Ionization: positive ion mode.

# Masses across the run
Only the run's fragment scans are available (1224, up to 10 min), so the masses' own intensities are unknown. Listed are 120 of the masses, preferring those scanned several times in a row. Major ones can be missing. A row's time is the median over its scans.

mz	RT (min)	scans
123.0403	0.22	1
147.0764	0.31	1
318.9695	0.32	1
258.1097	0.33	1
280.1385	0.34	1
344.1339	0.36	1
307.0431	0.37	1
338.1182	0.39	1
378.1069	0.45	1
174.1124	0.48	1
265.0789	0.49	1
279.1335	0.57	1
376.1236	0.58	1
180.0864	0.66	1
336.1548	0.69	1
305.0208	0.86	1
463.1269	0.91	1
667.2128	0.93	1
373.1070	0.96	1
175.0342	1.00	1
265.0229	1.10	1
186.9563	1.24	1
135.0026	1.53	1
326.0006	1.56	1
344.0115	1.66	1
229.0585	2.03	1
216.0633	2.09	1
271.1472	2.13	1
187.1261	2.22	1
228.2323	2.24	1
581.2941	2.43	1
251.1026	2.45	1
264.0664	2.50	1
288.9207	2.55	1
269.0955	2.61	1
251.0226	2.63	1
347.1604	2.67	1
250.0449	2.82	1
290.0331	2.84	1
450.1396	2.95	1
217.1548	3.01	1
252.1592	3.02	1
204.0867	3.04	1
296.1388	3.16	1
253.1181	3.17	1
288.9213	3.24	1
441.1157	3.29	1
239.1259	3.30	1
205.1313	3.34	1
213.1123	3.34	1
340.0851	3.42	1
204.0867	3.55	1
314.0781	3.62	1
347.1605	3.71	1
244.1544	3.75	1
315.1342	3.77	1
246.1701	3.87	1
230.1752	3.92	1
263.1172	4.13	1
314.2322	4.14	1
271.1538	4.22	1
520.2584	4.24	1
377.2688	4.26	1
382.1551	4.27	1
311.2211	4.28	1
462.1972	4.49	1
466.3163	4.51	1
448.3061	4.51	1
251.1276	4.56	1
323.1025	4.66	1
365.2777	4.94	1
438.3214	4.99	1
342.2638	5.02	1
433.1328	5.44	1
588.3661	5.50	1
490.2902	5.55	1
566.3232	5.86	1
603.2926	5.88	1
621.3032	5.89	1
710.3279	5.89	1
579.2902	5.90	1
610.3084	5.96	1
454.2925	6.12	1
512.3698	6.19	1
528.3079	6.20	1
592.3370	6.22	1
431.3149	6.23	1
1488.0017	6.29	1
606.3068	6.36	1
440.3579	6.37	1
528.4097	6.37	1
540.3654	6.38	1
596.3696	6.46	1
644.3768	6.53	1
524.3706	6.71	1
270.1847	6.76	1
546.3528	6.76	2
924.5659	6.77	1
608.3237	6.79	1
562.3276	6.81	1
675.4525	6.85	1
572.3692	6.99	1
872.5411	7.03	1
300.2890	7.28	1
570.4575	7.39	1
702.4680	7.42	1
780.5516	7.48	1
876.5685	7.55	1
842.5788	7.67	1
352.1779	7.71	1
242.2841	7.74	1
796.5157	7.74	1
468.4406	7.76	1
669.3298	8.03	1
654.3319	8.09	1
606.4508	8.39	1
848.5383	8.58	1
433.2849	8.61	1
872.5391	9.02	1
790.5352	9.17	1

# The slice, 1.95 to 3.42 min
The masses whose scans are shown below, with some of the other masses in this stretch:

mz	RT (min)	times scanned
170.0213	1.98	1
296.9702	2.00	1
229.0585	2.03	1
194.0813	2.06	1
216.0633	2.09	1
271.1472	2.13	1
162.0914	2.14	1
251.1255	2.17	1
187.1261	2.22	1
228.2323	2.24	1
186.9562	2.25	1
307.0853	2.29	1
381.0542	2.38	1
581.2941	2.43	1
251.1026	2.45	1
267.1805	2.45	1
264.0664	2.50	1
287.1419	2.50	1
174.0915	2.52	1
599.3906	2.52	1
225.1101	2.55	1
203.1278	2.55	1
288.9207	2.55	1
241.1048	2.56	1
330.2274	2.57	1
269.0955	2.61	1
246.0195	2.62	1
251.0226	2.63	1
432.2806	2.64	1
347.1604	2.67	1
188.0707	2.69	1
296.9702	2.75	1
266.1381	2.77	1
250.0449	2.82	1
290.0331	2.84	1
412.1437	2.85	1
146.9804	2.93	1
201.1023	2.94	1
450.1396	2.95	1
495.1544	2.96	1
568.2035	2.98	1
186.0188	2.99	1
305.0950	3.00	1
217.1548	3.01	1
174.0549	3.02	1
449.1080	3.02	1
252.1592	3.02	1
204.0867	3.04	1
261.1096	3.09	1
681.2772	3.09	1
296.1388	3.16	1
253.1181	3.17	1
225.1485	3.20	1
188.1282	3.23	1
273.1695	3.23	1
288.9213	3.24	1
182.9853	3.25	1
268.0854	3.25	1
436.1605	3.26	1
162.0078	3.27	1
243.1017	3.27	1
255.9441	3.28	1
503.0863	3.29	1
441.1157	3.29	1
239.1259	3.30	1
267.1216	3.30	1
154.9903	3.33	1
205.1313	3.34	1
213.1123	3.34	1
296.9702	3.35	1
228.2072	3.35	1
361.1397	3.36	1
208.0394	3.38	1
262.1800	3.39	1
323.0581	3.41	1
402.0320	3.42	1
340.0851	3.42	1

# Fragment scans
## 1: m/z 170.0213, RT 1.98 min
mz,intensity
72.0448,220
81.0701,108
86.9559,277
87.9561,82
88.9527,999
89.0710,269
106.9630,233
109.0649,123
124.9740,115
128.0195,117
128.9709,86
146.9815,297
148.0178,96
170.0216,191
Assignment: Ion formula probably C8H5NNaO2+. Another ion of the same compound would help confirm this. Some main peaks are unassigned, so the spectrum may be mixed.

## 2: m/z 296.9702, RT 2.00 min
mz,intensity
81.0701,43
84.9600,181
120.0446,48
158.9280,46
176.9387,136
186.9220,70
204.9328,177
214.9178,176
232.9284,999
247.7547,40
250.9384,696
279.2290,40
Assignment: Reads as inorganic or metal-containing ion. Confidence 0.80.

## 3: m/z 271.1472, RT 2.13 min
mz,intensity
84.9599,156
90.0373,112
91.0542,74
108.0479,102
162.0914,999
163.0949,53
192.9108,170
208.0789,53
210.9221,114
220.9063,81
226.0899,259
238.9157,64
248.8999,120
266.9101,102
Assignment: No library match. Candidate ion formulas, none certain: C13H23N2O2S+ 0.25. Losses from the precursor: C2H7N to 226.0899. By mass alone: 91.0542 C7H7+.

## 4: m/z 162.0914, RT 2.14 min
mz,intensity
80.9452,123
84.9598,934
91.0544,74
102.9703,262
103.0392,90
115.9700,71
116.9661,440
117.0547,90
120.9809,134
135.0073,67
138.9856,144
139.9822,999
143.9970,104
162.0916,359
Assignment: Ion formula probably C10H12NO+. May be an in-source fragment. Some main peaks are unassigned, so the spectrum may be mixed.

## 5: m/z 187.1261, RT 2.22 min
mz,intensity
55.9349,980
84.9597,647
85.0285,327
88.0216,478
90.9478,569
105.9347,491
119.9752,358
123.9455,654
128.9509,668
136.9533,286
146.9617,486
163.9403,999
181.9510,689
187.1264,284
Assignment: Reads as inorganic or metal-containing ion. A better scan would help confirm this. Confidence 0.78.

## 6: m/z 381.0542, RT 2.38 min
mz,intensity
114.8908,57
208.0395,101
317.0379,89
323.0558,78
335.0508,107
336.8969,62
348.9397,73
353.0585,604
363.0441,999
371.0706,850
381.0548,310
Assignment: Ion formula probably C19H13N2O5S+. Confidence 0.52.
Assigned peaks:
- m/z 353.0585 C18H13N2O4S+ loss of CO
- m/z 363.0441 C19H11N2O4S+ loss of H2O
- m/z 381.0548 C19H13N2O5S+ (precursor)

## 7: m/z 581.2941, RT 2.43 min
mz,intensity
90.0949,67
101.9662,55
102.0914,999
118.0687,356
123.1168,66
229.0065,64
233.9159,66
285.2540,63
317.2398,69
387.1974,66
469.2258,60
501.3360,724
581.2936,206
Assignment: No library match. No formula scored well. Losses from the precursor: SO3 to 501.3360. By mass alone: 123.1168 C9H15+, 102.0914 C5H12NO+.

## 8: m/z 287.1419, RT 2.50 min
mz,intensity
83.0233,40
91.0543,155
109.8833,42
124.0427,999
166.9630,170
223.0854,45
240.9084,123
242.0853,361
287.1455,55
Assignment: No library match. Candidate ion formulas, none certain: C13H23N2O3S+ 0.61. If right, neutral C13H22N2O3S, [M+H]+. If C13H23N2O3S+: assigned product ions: 242.0853 C11H16NO3S+, 124.0427 C3H10NO2S+, 91.0543 C7H7+, 83.0233 C3H3N2O+. Losses from the precursor: C2H7N to 242.0853.

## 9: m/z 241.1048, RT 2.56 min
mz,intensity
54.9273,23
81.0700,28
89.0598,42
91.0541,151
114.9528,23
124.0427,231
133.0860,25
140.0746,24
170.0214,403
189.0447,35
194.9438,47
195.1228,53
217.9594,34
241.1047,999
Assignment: Ion formula probably C10H18NaO5+. Another ion of the same compound would help confirm this.

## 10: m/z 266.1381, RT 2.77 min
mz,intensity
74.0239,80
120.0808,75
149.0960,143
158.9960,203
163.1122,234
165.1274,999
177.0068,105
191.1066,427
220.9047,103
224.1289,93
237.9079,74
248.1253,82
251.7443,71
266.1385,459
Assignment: The ion is C14H20NO4+. A better scan would help confirm this. Confidence 0.96.
Assigned peaks:
- m/z 74.0239 C2H4NO2+ loss of C12H16O2
- m/z 120.0808 C8H10N+ loss of C6H10O4
- m/z 149.0960 C10H13O+ loss of C4H7NO3
- m/z 163.1122 C11H15O+ loss of C3H5NO3
- m/z 165.1274 C11H17O+ loss of C3H3NO3
- m/z 191.1066 C12H15O2+ loss of C2H5NO2
- m/z 224.1289 C12H18NO3+ loss of C2H2O
- m/z 266.1385 C14H20NO4+ (precursor)

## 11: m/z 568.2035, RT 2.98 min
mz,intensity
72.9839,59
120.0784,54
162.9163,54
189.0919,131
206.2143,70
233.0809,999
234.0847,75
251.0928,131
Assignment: Likely formula C26H30O13 ([M+NH4]+, ion C26H34NO13+). Confidence 0.77.
Assigned peaks:
- m/z 189.0919 C12H13O2+
- m/z 233.0809 C13H13O4+

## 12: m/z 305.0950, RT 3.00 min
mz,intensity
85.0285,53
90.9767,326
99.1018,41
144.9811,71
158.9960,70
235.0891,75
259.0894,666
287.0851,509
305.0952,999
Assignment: Likely formula C15H16N2O3S ([M+H]+, ion C15H17N2O3S+). Confidence 0.72.
Assigned peaks:
- m/z 85.0285 C4H5O2+
- m/z 235.0891 C12H15N2OS+ loss of C3H2O2
- m/z 259.0894 C14H15N2OS+ loss of CH2O2
- m/z 287.0851 C15H15N2O2S+ loss of H2O
- m/z 305.0952 C15H17N2O3S+ (precursor)
Chance of each structure for C15H16N2O3S [M+H]+:
- COc1ccccc1Nc1nc(C2(C)CCC(=O)O2)cs1 0.38
- C=CCN1C(=O)C(CC(=O)O)SC1=Nc1ccc(C)cc1 0.03
- other 0.59

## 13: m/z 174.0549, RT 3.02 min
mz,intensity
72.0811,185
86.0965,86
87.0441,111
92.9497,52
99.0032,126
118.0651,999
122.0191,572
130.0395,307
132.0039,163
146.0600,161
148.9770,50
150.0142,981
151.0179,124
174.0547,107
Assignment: Ion formula probably C10H8NO2+. This spectrum alone may not be enough to confirm it. Some main peaks are unassigned, so the spectrum may be mixed.

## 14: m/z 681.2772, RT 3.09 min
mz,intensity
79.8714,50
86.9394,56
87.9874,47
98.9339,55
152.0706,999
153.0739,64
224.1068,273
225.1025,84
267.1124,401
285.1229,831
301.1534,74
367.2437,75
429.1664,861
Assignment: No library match. Candidate ion formulas, none certain: C37H42N2NaO9+ 0.20. By mass alone: 152.0706 C8H10NO2+.

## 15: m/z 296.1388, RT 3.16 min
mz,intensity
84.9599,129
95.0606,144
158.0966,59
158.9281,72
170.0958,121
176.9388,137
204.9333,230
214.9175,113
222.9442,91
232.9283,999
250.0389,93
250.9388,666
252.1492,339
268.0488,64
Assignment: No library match. No formula scored well. Losses from the precursor: CO2 to 252.1492. By mass alone: 170.0958 C12H12N+, 158.0966 C11H12N+, 95.0606 C5H7N2+.

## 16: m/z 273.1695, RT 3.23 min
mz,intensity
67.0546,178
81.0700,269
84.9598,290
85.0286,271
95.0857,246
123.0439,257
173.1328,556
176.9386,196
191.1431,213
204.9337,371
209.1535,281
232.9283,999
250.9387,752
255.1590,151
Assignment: Likely formula C14H24O5 ([M+H]+, ion C14H25O5+). Confidence 0.86.
Assigned peaks:
- m/z 67.0546 C5H7+
- m/z 81.0700 C6H9+ loss of C8H16O5
- m/z 85.0286 C4H5O2+ loss of C10H20O3
- m/z 95.0857 C7H11+ loss of C7H14O5
- m/z 123.0439 C7H7O2+
- m/z 173.1328 C13H17+
- m/z 191.1431 C13H19O+
- m/z 209.1535 C13H21O2+ loss of CH2O2 + H2O
- m/z 255.1590 C14H23O4+ loss of H2O

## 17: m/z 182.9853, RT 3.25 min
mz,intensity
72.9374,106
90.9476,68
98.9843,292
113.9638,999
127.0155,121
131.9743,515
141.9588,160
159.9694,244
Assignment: Reads as inorganic or metal-containing ion. Confidence 0.80.

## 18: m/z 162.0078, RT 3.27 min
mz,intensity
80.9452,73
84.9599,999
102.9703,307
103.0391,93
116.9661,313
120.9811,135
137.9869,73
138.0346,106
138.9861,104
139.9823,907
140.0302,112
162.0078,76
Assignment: Reads as inorganic or metal-containing ion. Confidence 0.80.

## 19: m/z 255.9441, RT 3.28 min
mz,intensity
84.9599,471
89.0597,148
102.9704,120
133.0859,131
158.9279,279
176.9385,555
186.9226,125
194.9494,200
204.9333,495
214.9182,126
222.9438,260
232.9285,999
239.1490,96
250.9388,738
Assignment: Reads as inorganic or metal-containing ion. Confidence 0.80.

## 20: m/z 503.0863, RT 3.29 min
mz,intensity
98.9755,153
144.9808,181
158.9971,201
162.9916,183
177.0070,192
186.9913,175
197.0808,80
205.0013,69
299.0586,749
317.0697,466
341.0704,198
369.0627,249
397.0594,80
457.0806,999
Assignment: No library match. Candidate ion formulas, none certain: C21H19N4O9S+ 0.19. Losses from the precursor: CH2O2 to 457.0806.

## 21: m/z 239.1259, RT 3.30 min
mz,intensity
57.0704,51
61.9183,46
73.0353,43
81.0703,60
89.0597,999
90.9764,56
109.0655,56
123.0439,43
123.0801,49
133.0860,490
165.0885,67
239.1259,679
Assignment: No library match. No formula scored well. By mass alone: 133.0860 C6H13O3+, 89.0597 C4H9O2+, 81.0703 C6H9+, 57.0704 C4H9+. Often a marker: 133.0860 (polyethylene glycol unit), 89.0597 (polyethylene glycol unit); isomers are possible.

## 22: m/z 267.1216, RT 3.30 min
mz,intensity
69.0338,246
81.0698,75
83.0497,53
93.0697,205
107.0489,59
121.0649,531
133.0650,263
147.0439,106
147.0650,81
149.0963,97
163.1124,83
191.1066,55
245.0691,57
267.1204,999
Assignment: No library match. Candidate ion formulas, none certain: C14H19O5+ 0.36. Losses from the precursor: C6H10O4 to 121.0649. By mass alone: 163.1124 C11H15O+, 149.0963 C10H13O+, 121.0649 C8H9O+, 93.0697 C7H9+, 83.0497 C5H7O+, 81.0698 C6H9+, 69.0338 C4H5O+.

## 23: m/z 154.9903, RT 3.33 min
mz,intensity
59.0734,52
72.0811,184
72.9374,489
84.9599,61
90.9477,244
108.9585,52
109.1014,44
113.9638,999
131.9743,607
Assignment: Reads as inorganic or metal-containing ion. Confidence 0.80.

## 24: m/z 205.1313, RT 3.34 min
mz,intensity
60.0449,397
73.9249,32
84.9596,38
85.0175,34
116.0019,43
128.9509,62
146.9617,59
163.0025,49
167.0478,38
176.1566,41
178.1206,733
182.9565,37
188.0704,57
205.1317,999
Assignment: The ion is C10H18N2NaO+. A better scan would help confirm this. Confidence 0.93.
Assigned peaks:
- m/z 60.0449 C2H6NO+ loss of C8H12NNa
- m/z 178.1206 C9H17NNaO+ loss of HCN
- m/z 205.1317 C10H18N2NaO+ (precursor)

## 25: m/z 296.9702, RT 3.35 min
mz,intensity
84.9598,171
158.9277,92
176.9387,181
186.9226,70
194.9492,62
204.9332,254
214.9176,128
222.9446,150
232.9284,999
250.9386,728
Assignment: Reads as inorganic or metal-containing ion. Confidence 0.80.

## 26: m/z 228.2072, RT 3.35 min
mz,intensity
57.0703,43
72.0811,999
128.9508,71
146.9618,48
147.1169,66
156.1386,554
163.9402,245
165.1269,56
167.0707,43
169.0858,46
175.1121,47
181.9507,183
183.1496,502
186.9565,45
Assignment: Ion formula probably C12H26N3O+. Confidence 0.58.
Assigned peaks:
- m/z 57.0703 C4H9+ loss of C8H17N3O
- m/z 72.0811 C4H10N+ loss of C8H16N2O
- m/z 156.1386 C9H18NO+ loss of C3H8N2
- m/z 183.1496 C10H19N2O+ loss of C2H7N

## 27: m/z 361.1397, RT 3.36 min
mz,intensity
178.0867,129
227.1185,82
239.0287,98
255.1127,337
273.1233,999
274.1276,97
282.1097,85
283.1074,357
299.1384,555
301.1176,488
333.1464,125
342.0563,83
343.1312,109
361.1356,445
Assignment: Likely formula C18H20N2O6 ([M+H]+, ion C18H21N2O6+). Confidence 0.75.
Assigned peaks:
- m/z 178.0867 C10H12NO2+ loss of C8H9NO4
- m/z 227.1185 C14H15N2O+ loss of C4H6O5
- m/z 239.0287 C9H7N2O6+ loss of C9H14
- m/z 255.1127 C15H15N2O2+ loss of C3H6O4
- m/z 273.1233 C15H17N2O3+ loss of C3H4O3
- m/z 283.1074 C16H15N2O3+ loss of C2H6O3
- m/z 299.1384 C17H19N2O3+ loss of CH2O3
- m/z 301.1176 C16H17N2O4+ loss of C2H4O2
- m/z 361.1356 C18H21N2O6+ (precursor)

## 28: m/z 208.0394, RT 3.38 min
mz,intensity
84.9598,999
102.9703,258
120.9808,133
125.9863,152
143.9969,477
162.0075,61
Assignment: Reads as calcium adduct ion (CaC7H10N3O2+). Confidence 0.80.

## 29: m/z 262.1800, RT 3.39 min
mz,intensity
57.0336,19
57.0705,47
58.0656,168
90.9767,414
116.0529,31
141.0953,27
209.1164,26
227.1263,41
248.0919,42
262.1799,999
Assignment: The ion is C16H24NO2+. A better scan would help confirm this.

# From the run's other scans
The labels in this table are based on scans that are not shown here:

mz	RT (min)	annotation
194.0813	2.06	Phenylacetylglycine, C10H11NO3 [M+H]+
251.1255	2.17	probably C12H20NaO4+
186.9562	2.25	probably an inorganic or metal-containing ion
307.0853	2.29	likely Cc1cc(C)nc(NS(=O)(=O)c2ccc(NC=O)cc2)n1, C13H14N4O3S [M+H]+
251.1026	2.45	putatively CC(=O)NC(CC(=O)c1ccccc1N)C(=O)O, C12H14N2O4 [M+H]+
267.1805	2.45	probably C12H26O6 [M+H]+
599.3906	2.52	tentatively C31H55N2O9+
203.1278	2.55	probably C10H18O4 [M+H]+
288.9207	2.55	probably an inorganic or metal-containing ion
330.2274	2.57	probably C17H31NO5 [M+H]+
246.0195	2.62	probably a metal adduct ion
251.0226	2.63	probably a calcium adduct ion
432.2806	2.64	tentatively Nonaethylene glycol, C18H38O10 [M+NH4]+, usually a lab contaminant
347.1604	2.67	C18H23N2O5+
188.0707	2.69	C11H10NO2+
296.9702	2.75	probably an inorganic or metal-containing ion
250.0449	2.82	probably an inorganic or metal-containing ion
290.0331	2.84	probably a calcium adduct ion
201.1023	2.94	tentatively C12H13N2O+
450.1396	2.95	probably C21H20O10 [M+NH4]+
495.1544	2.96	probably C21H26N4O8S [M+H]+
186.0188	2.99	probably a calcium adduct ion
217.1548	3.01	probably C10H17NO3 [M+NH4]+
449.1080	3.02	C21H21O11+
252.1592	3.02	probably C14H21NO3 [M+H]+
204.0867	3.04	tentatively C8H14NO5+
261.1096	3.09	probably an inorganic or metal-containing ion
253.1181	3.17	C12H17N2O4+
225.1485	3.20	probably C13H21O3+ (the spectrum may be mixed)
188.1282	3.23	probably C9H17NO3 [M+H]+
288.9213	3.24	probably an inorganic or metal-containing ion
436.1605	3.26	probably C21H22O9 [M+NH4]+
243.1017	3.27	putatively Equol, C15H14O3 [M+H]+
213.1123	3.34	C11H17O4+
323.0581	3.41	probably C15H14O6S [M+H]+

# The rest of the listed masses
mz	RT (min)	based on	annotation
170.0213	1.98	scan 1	tentatively C8H5NNaO2+ (the spectrum may be mixed)
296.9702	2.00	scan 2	probably an inorganic or metal-containing ion
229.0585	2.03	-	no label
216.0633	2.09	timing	probably [M+Na]+ of the molecule that gives 194.0813 (Phenylacetylglycine)
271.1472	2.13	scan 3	no label
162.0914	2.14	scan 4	tentatively C10H12NO+ (the spectrum may be mixed)
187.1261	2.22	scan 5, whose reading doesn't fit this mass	no label
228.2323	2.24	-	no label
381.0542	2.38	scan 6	tentatively C19H13N2O5S+
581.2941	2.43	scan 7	no label
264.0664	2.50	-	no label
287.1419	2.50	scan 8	no label
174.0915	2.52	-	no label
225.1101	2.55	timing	probably [M+Na]+ of the molecule that gives 203.1278 (C10H18O4)
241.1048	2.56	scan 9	tentatively C10H18NaO5+
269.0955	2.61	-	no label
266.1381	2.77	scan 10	probably C14H20NO4+
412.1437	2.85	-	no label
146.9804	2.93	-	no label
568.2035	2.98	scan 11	probably C26H30O13 [M+NH4]+
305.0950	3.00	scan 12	probably C15H16N2O3S [M+H]+
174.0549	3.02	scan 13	tentatively C10H8NO2+ (the spectrum may be mixed)
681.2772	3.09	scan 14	no label
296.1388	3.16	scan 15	no label
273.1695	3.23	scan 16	probably C14H24O5 [M+H]+
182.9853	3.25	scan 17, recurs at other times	probably an inorganic or metal-containing ion (perhaps background, or a peak's tail)
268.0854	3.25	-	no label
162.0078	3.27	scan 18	probably an inorganic or metal-containing ion
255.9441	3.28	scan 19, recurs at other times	probably an inorganic or metal-containing ion (perhaps background, or a peak's tail)
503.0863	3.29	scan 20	no label
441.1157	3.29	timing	probably [M+Na]+ of the molecule that gives 436.1605 (C21H22O9)
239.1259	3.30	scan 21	no label
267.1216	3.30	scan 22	no label
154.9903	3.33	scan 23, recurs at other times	probably an inorganic or metal-containing ion (perhaps background, or a peak's tail)
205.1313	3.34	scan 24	probably C10H18N2NaO+
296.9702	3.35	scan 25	probably an inorganic or metal-containing ion
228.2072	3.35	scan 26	tentatively C12H26N3O+
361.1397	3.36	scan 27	probably C18H20N2O6 [M+H]+
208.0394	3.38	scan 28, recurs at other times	probably a calcium adduct ion (perhaps background, or a peak's tail)
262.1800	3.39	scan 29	probably C16H24NO2+
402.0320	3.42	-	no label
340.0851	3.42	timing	probably [M+NH4]+ of the molecule that gives 323.0581 (C15H14O6S)

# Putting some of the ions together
- At 2.06 min, 2 masses probably come from one molecule, Phenylacetylglycine (C10H11NO3): 194.0813 [M+H]+ and 216.0633 [M+Na]+.
- At 2.55 min, 2 masses probably come from one molecule, C10H18O4: 203.1278 [M+H]+ and 225.1101 [M+Na]+.
- At 3.26 min, 2 masses probably come from one molecule, C21H22O9: 436.1605 [M+NH4]+ and 441.1157 [M+Na]+.
- At 3.41 min, 2 masses probably come from one molecule, C15H14O6S: 323.0581 [M+H]+ and 340.0851 [M+NH4]+.